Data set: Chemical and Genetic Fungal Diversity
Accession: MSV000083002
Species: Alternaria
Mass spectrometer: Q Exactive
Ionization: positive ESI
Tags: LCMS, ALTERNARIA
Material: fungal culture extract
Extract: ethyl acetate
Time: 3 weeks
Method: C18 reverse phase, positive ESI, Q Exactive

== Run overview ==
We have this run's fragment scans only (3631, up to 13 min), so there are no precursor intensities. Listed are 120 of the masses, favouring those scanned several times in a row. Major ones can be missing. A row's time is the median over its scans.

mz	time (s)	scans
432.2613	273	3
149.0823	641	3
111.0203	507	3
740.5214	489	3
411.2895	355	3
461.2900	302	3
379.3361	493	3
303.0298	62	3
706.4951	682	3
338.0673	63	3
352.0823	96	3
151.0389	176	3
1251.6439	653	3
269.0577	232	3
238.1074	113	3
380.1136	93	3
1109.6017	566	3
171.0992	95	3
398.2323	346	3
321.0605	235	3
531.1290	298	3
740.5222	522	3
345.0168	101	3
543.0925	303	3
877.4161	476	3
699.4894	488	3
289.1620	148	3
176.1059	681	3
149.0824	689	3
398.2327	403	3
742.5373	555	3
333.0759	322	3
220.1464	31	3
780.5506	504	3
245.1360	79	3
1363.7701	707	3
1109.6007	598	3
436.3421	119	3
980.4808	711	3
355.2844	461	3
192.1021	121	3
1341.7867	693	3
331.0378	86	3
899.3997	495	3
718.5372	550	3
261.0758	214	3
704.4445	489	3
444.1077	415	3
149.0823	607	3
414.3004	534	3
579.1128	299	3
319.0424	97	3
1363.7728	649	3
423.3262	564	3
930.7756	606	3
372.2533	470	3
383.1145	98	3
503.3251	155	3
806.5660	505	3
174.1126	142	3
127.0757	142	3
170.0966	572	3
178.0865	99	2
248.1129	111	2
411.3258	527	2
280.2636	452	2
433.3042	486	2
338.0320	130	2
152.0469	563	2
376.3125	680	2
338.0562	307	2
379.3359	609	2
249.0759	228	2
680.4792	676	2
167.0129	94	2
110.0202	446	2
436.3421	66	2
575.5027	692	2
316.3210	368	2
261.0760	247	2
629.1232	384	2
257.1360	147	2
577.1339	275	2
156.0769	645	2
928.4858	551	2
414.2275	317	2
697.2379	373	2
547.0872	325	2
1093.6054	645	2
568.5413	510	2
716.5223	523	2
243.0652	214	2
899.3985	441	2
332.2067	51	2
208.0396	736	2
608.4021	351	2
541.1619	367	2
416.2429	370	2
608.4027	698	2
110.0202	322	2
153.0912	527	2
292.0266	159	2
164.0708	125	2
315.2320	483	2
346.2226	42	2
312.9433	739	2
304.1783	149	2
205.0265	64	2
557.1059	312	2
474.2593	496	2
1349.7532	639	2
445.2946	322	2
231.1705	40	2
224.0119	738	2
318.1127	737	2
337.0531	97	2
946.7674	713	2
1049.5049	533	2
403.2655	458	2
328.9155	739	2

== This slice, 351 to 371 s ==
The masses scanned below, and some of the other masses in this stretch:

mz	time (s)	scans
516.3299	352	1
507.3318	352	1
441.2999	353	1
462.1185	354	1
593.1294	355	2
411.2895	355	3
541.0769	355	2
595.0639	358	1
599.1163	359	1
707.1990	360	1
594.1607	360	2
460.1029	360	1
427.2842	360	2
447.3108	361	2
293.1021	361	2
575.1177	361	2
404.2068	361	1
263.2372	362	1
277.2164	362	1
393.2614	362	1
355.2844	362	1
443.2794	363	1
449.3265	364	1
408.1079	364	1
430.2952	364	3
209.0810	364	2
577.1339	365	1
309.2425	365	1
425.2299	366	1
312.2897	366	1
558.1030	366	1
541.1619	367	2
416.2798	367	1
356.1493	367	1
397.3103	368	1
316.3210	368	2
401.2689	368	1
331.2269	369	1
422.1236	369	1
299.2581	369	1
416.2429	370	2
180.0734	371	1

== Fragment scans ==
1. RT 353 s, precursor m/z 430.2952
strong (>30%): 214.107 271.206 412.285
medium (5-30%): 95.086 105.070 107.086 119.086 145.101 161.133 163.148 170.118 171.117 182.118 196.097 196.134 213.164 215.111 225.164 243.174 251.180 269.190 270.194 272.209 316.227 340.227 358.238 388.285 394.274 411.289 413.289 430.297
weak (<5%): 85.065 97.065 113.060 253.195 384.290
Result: C26H39NO4, [M+H]+: c1(C(C)CC)c(O)c(C(=O)C2C3C(C)CC(C)CC3C=CC2C2(C)OC2C)c(O)n1C or an isomer (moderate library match).
Peak formulas, by exact mass:
m/z 95.086 C7H11+
m/z 97.065 C6H9O+
m/z 105.070 C8H9+
m/z 107.086 C8H11+
m/z 119.086 C9H11+
m/z 145.101 C11H13+
m/z 161.133 C12H17+
m/z 163.148 C12H19+
m/z 170.118 C9H16NO2+
m/z 171.117 C13H15+
m/z 182.118 C10H16NO2+
m/z 196.097 C10H14NO3+
m/z 196.134 C11H18NO2+
m/z 213.164 C16H21+
m/z 214.107 C10H16NO4+
m/z 225.164 C17H21+
m/z 243.174 C17H23O+
m/z 316.227 C20H30NO2+
m/z 340.227 C22H30NO2+ loss of C4H10O2
m/z 358.238 C22H32NO3+ loss of C4H8O
m/z 384.290 C25H38NO2+ loss of CH2O2
m/z 388.285 C24H38NO3+ loss of C2H2O
m/z 394.274 C26H36NO2+ loss of 2 H2O
m/z 412.285 C26H38NO3+ loss of H2O
m/z 430.297 C26H40NO4+ precursor

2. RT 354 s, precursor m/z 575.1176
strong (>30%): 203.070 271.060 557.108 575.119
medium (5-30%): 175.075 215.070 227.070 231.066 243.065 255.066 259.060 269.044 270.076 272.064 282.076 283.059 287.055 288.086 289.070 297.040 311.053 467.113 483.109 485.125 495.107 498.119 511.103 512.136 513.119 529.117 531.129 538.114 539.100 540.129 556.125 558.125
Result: Ion C30H23O12+, likely [M+H]+ of C30H22O12; structure open.
Peak formulas, by exact mass:
m/z 175.075 C11H11O2+
m/z 203.070 C12H11O3+
m/z 215.070 C13H11O3+
m/z 227.070 C14H11O3+
m/z 231.066 C13H11O4+
m/z 243.065 C14H11O4+
m/z 255.066 C15H11O4+
m/z 259.060 C14H11O5+
m/z 269.044 C15H9O5+
m/z 271.060 C15H11O5+
m/z 287.055 C15H11O6+
m/z 289.070 C15H13O6+
m/z 297.040 C16H9O6+
m/z 467.113 C28H19O7+
m/z 483.109 C28H19O8+ loss of C2H4O4
m/z 495.107 C29H19O8+ loss of CH4O4
m/z 511.103 C29H19O9+ loss of CH2O2 + H2O
m/z 513.119 C29H21O9+ loss of CH2O3
m/z 531.129 C29H23O10+ loss of CO2
m/z 557.108 C30H21O11+ loss of H2O
m/z 575.119 C30H23O12+ precursor

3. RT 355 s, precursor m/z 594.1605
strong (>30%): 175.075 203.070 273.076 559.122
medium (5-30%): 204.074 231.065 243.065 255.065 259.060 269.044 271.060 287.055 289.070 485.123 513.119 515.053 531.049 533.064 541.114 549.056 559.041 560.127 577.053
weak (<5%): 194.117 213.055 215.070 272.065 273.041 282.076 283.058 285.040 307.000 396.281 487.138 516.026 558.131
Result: Best ion formula, uncertain: C30H28NO12+.
Peak formulas, by exact mass:
m/z 175.075 C11H11O2+
m/z 194.117 C11H16NO2+
m/z 203.070 C12H11O3+
m/z 213.055 C13H9O3+
m/z 215.070 C13H11O3+
m/z 231.065 C13H11O4+
m/z 243.065 C14H11O4+
m/z 255.065 C15H11O4+
m/z 259.060 C14H11O5+
m/z 269.044 C15H9O5+
m/z 271.060 C15H11O5+
m/z 273.076 C15H13O5+
m/z 282.076 C16H12NO4+
m/z 287.055 C15H11O6+
m/z 289.070 C15H13O6+
m/z 485.123 C28H21O8+
m/z 487.138 C28H23O8+
m/z 513.119 C29H21O9+
m/z 541.114 C30H21O10+ loss of 2 H2O + NH3
m/z 559.122 C30H23O11+ loss of H2O + NH3

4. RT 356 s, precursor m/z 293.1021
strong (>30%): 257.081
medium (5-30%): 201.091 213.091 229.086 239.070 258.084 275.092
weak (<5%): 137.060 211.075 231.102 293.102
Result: Level 2: Altenuene | C15H16O6 | [M+H]+ | c1c(OC)cc2c(c1O)C(=O)OC1(C)CC(O)C(O)C=C21. Compound class: Organoheterocyclic compounds / Benzopyrans.
Peak formulas, by exact mass:
m/z 201.091 C13H13O2+ loss of C2H4O4
m/z 211.075 C14H11O2+
m/z 213.091 C14H13O2+ loss of CH4O4
m/z 229.086 C14H13O3+ loss of CH2O2 + H2O
m/z 231.102 C14H15O3+ loss of CH2O3
m/z 239.070 C15H11O3+ loss of 3 H2O
m/z 257.081 C15H13O4+ loss of 2 H2O
m/z 275.092 C15H15O5+ loss of H2O
m/z 293.102 C15H17O6+ precursor

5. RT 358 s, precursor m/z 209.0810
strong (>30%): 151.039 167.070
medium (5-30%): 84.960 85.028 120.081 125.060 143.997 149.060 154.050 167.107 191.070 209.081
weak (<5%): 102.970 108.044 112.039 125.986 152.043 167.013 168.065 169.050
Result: The ion is C11H13O4+. Possibly formed in the source.
Peak formulas, by exact mass:
m/z 85.028 C4H5O2+
m/z 125.060 C7H9O2+ loss of C4H4O2
m/z 149.060 C9H9O2+ loss of C2H4O2
m/z 151.039 C8H7O3+ loss of C3H6O
m/z 167.070 C9H11O3+ loss of C2H2O
m/z 169.050 C8H9O4+ loss of C3H4
m/z 191.070 C11H11O3+ loss of H2O
m/z 209.081 C11H13O4+ precursor

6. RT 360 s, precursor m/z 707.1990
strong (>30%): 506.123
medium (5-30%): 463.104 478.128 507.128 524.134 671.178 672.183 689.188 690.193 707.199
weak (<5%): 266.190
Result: Formula only (level 4): C31H37BrF2N6O6, [M+H]+.
Peak formulas, by exact mass:
m/z 671.178 C31H34BrF2N6O4+ loss of 2 H2O
m/z 689.188 C31H36BrF2N6O5+ loss of H2O
m/z 707.199 C31H38BrF2N6O6+ precursor

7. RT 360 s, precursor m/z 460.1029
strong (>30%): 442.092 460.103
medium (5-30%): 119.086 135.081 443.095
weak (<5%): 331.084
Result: Best ion formula, uncertain: C25H18NO8+.
Peak formulas, by exact mass:
m/z 442.092 C25H16NO7+ loss of H2O
m/z 460.103 C25H18NO8+ precursor

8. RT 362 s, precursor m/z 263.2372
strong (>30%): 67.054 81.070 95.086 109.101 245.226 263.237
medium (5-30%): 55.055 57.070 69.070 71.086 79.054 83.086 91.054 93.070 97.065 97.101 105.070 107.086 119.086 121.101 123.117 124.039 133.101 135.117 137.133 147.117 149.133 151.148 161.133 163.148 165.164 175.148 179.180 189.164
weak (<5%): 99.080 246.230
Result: The ion is C18H31O+. Likely class: Fatty Acyls.
Peak formulas, by exact mass:
m/z 55.055 C4H7+
m/z 57.070 C4H9+
m/z 67.054 C5H7+
m/z 69.070 C5H9+
m/z 71.086 C5H11+
m/z 79.054 C6H7+
m/z 81.070 C6H9+
m/z 83.086 C6H11+
m/z 91.054 C7H7+
m/z 93.070 C7H9+
m/z 95.086 C7H11+
m/z 97.065 C6H9O+
m/z 97.101 C7H13+
m/z 99.080 C6H11O+
m/z 105.070 C8H9+
m/z 107.086 C8H11+
m/z 109.101 C8H13+
m/z 119.086 C9H11+
m/z 121.101 C9H13+
m/z 123.117 C9H15+
m/z 133.101 C10H13+
m/z 135.117 C10H15+
m/z 137.133 C10H17+
m/z 147.117 C11H15+
m/z 149.133 C11H17+
m/z 151.148 C11H19+
m/z 161.133 C12H17+
m/z 163.148 C12H19+
m/z 165.164 C12H21+ loss of C6H10O
m/z 175.148 C13H19+ loss of C5H12O
m/z 179.180 C13H23+ loss of C5H8O
m/z 189.164 C14H21+ loss of C4H10O
m/z 245.226 C18H29+ loss of H2O
m/z 263.237 C18H31O+ precursor

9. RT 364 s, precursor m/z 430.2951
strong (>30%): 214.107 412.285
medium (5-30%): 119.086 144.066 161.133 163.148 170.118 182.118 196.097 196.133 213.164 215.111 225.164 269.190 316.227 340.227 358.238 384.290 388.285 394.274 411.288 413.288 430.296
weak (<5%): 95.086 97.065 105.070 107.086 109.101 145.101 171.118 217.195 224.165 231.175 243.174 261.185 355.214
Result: C26H39NO4, [M+H]+, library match (level 2). SMILES CCC(C)c1c(O)c(C(=O)C2C3C(C)CC(C)CC3C=CC2C2(C)OC2C)c(O)n1C.
Peak formulas, by exact mass:
m/z 95.086 C7H11+
m/z 97.065 C6H9O+
m/z 105.070 C8H9+
m/z 107.086 C8H11+
m/z 109.101 C8H13+
m/z 119.086 C9H11+
m/z 145.101 C11H13+
m/z 161.133 C12H17+
m/z 163.148 C12H19+
m/z 170.118 C9H16NO2+
m/z 171.118 C13H15+
m/z 182.118 C10H16NO2+
m/z 196.097 C10H14NO3+
m/z 196.133 C11H18NO2+
m/z 213.164 C16H21+
m/z 214.107 C10H16NO4+
m/z 217.195 C16H25+
m/z 224.165 C13H22NO2+
m/z 225.164 C17H21+
m/z 231.175 C16H23O+
m/z 243.174 C17H23O+
m/z 261.185 C17H25O2+
m/z 316.227 C20H30NO2+
m/z 340.227 C22H30NO2+ loss of C4H10O2
m/z 358.238 C22H32NO3+ loss of C4H8O
m/z 384.290 C25H38NO2+ loss of CH2O2
m/z 388.285 C24H38NO3+ loss of C2H2O
m/z 394.274 C26H36NO2+ loss of 2 H2O
m/z 412.285 C26H38NO3+ loss of H2O
m/z 430.296 C26H40NO4+ precursor

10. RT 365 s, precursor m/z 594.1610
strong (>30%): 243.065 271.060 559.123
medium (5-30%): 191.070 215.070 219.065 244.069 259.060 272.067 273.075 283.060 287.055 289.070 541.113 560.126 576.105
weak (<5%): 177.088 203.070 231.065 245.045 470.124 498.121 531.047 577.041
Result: The ion is C30H28NO12+.
Peak formulas, by exact mass:
m/z 191.070 C11H11O3+
m/z 203.070 C12H11O3+
m/z 215.070 C13H11O3+
m/z 219.065 C12H11O4+
m/z 243.065 C14H11O4+
m/z 259.060 C14H11O5+
m/z 271.060 C15H11O5+
m/z 273.075 C15H13O5+
m/z 283.060 C16H11O5+
m/z 287.055 C15H11O6+
m/z 289.070 C15H13O6+
m/z 470.124 C27H20NO7+
m/z 541.113 C30H21O10+ loss of 2 H2O + NH3
m/z 559.123 C30H23O11+ loss of H2O + NH3

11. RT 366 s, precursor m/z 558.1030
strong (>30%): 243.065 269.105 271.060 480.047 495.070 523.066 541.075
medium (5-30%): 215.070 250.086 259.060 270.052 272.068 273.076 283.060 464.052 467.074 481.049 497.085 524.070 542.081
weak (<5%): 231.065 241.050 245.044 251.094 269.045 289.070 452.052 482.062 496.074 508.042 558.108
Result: Ion C29H20NO11+, likely [M+NH4]+ of C29H16O11; structure open.
Peak formulas, by exact mass:
m/z 215.070 C13H11O3+
m/z 243.065 C14H11O4+
m/z 250.086 C16H12NO2+
m/z 259.060 C14H11O5+
m/z 270.052 C15H10O5+•
m/z 271.060 C15H11O5+
m/z 273.076 C15H13O5+
m/z 283.060 C16H11O5+
m/z 495.070 C28H15O9+ loss of CH5NO2
m/z 523.066 C29H15O10+ loss of H2O + NH3
m/z 558.108 C29H20NO11+ precursor

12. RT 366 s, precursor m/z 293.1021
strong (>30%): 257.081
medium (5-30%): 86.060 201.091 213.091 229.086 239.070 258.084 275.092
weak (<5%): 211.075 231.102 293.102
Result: [M+H]+ of Altenuene (C15H16O6); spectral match. COc1cc(O)c2c(c1)C1=CC(O)C(O)CC1(C)OC2=O. Compound class: Organoheterocyclic compounds / Benzopyrans.
Peak formulas, by exact mass:
m/z 201.091 C13H13O2+ loss of C2H4O4
m/z 211.075 C14H11O2+
m/z 213.091 C14H13O2+ loss of CH4O4
m/z 229.086 C14H13O3+ loss of CH2O2 + H2O
m/z 231.102 C14H15O3+ loss of CH2O3
m/z 239.070 C15H11O3+ loss of 3 H2O
m/z 257.081 C15H13O4+ loss of 2 H2O
m/z 275.092 C15H15O5+ loss of H2O
m/z 293.102 C15H17O6+ precursor

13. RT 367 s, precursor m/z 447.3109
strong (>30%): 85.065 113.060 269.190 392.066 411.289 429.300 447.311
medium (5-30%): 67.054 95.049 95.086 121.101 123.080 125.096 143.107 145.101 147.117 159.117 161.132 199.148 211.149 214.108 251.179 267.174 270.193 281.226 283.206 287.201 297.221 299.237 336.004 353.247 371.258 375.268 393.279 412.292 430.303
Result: The ion is C27H43O5+. Likely class: Steroids and steroid derivatives.
Peak formulas, by exact mass:
m/z 67.054 C5H7+
m/z 85.065 C5H9O+
m/z 95.049 C6H7O+
m/z 95.086 C7H11+
m/z 113.060 C6H9O2+
m/z 121.101 C9H13+
m/z 123.080 C8H11O+
m/z 125.096 C8H13O+
m/z 143.107 C8H15O2+
m/z 145.101 C11H13+
m/z 147.117 C11H15+
m/z 159.117 C12H15+
m/z 161.132 C12H17+
m/z 199.148 C15H19+
m/z 211.149 C16H19+
m/z 269.190 C19H25O+
m/z 281.226 C21H29+
m/z 283.206 C20H27O+
m/z 287.201 C19H27O2+
m/z 297.221 C21H29O+
m/z 299.237 C21H31O+
m/z 353.247 C24H33O2+
m/z 371.258 C24H35O3+ loss of C3H8O2
m/z 375.268 C27H35O+
m/z 393.279 C27H37O2+ loss of 3 H2O
m/z 411.289 C27H39O3+ loss of 2 H2O
m/z 429.300 C27H41O4+ loss of H2O
m/z 447.311 C27H43O5+ precursor

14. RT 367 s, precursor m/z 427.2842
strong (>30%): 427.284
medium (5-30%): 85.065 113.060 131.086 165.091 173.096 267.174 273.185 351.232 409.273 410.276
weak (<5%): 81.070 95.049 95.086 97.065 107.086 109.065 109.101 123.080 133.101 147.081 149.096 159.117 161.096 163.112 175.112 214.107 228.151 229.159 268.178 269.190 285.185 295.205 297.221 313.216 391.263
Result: The ion is C27H39O4+. Likely class: Steroids and steroid derivatives.
Peak formulas, by exact mass:
m/z 81.070 C6H9+
m/z 85.065 C5H9O+
m/z 95.049 C6H7O+
m/z 95.086 C7H11+
m/z 97.065 C6H9O+
m/z 107.086 C8H11+
m/z 109.065 C7H9O+
m/z 109.101 C8H13+
m/z 113.060 C6H9O2+
m/z 123.080 C8H11O+
m/z 131.086 C10H11+
m/z 133.101 C10H13+
m/z 147.081 C10H11O+
m/z 149.096 C10H13O+
m/z 159.117 C12H15+
m/z 161.096 C11H13O+
m/z 163.112 C11H15O+
m/z 165.091 C10H13O2+
m/z 173.096 C12H13O+
m/z 175.112 C12H15O+
m/z 228.151 C16H20O+•
m/z 229.159 C16H21O+
m/z 267.174 C19H23O+
m/z 269.190 C19H25O+
m/z 273.185 C18H25O2+
m/z 285.185 C19H25O2+
m/z 295.205 C21H27O+
m/z 297.221 C21H29O+
m/z 313.216 C21H29O2+
m/z 351.232 C24H31O2+ loss of C3H8O2
m/z 391.263 C27H35O2+ loss of 2 H2O
m/z 409.273 C27H37O3+ loss of H2O
m/z 427.284 C27H39O4+ precursor

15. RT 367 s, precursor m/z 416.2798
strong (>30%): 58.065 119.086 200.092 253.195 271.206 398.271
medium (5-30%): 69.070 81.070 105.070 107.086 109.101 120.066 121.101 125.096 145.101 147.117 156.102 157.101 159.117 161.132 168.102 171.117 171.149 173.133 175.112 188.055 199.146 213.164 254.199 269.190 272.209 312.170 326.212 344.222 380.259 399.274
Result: Ion C25H38NO4+, likely [M+H]+ of C25H37NO4; structure open.
Peak formulas, by exact mass:
m/z 58.065 C3H8N+
m/z 69.070 C5H9+
m/z 81.070 C6H9+
m/z 105.070 C8H9+
m/z 107.086 C8H11+
m/z 109.101 C8H13+
m/z 119.086 C9H11+
m/z 120.066 C4H10NO3+
m/z 121.101 C9H13+
m/z 125.096 C8H13O+
m/z 145.101 C11H13+
m/z 147.117 C11H15+
m/z 156.102 C8H14NO2+
m/z 157.101 C12H13+
m/z 159.117 C12H15+
m/z 161.132 C12H17+
m/z 168.102 C9H14NO2+
m/z 171.117 C13H15+
m/z 173.133 C13H17+
m/z 175.112 C12H15O+
m/z 200.092 C9H14NO4+
m/z 213.164 C16H21+
m/z 253.195 C19H25+
m/z 269.190 C19H25O+
m/z 271.206 C19H27O+
m/z 326.212 C21H28NO2+ loss of C4H10O2
m/z 344.222 C21H30NO3+ loss of C4H8O
m/z 380.259 C25H34NO2+ loss of 2 H2O
m/z 398.271 C25H36NO3+ loss of H2O
Structure candidates for C25H37NO4 [M+H]+, most likely first:
CC1CC(C)C2C(C=CC(C3(C)OC3C)C2C(=O)C2=C(O)C(C(C)C)N(C)C2=O)C1: 0.20
none of these: 0.80

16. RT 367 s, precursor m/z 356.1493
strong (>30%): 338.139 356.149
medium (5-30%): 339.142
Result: Ion C20H22NO5+, likely [M+H]+ of C20H21NO5; structure open.
Peak formulas, by exact mass:
m/z 338.139 C20H20NO4+ loss of H2O
m/z 356.149 C20H22NO5+ precursor
Structure candidates for C20H21NO5 [M+H]+, most likely first:
COc1ccc(C(O)c2nccc3cc(OC)c(OC)cc23)cc1OC: 0.10
C=CCN1CCC23c4c5ccc(OC)c4OC2C(=O)C=CC3(O)C1C5O: 0.09
O=C1c2ccc(O)c3c2C24CCN(CC5CC5)C1C2(O)CCC(=O)C4O3: 0.04
none of these: 0.77

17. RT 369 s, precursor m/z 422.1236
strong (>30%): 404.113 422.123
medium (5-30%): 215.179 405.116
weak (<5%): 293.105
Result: C23H20NO7+ fits the precursor's mass; [M+H]+ of C23H19NO7. Structure not assigned.
Peak formulas, by exact mass:
m/z 404.113 C23H18NO6+ loss of H2O
m/z 422.123 C23H20NO7+ precursor

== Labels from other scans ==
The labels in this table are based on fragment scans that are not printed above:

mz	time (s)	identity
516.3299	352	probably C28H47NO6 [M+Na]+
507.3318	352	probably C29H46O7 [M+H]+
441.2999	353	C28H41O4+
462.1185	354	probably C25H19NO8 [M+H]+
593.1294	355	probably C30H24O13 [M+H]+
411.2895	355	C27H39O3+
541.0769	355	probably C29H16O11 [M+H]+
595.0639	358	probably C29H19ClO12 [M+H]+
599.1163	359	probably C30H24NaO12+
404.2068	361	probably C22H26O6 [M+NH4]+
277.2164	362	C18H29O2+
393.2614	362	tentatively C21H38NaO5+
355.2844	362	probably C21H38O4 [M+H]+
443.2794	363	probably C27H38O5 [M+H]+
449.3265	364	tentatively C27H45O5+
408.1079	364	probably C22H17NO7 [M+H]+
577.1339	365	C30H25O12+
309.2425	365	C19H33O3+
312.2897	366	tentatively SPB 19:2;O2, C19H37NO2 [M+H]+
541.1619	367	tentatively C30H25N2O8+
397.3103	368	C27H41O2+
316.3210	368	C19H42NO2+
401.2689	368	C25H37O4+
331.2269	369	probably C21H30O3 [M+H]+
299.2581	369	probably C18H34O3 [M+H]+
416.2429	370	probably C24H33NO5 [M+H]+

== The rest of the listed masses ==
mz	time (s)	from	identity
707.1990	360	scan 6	probably C31H37BrF2N6O6 [M+H]+
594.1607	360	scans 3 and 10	tentatively C30H28NO12+
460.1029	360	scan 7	tentatively C25H18NO8+
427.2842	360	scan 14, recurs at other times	C27H39O4+ (perhaps background, or a peak's tail)
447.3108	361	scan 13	C27H43O5+
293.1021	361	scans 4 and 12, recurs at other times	putatively Altenuene, C15H16O6 [M+H]+ (perhaps background, or a peak's tail)
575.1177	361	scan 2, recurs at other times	probably C30H22O12 [M+H]+ (perhaps background, or a peak's tail)
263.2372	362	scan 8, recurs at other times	C18H31O+ (perhaps background, or a peak's tail)
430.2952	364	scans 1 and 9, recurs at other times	putatively CCC(C)c1c(O)c(C(=O)C2C3C(C)CC(C)CC3C=CC2C2(C)OC2C)c(O)n1C, C26H39NO4 [M+H]+ (perhaps background, or a peak's tail)
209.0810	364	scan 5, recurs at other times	C11H13O4+ (perhaps background, or a peak's tail)
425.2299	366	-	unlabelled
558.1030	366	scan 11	probably C29H16O11 [M+NH4]+
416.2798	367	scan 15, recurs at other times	probably C25H37NO4 [M+H]+ (perhaps background, or a peak's tail)
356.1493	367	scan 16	probably C20H21NO5 [M+H]+
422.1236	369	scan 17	probably C23H19NO7 [M+H]+
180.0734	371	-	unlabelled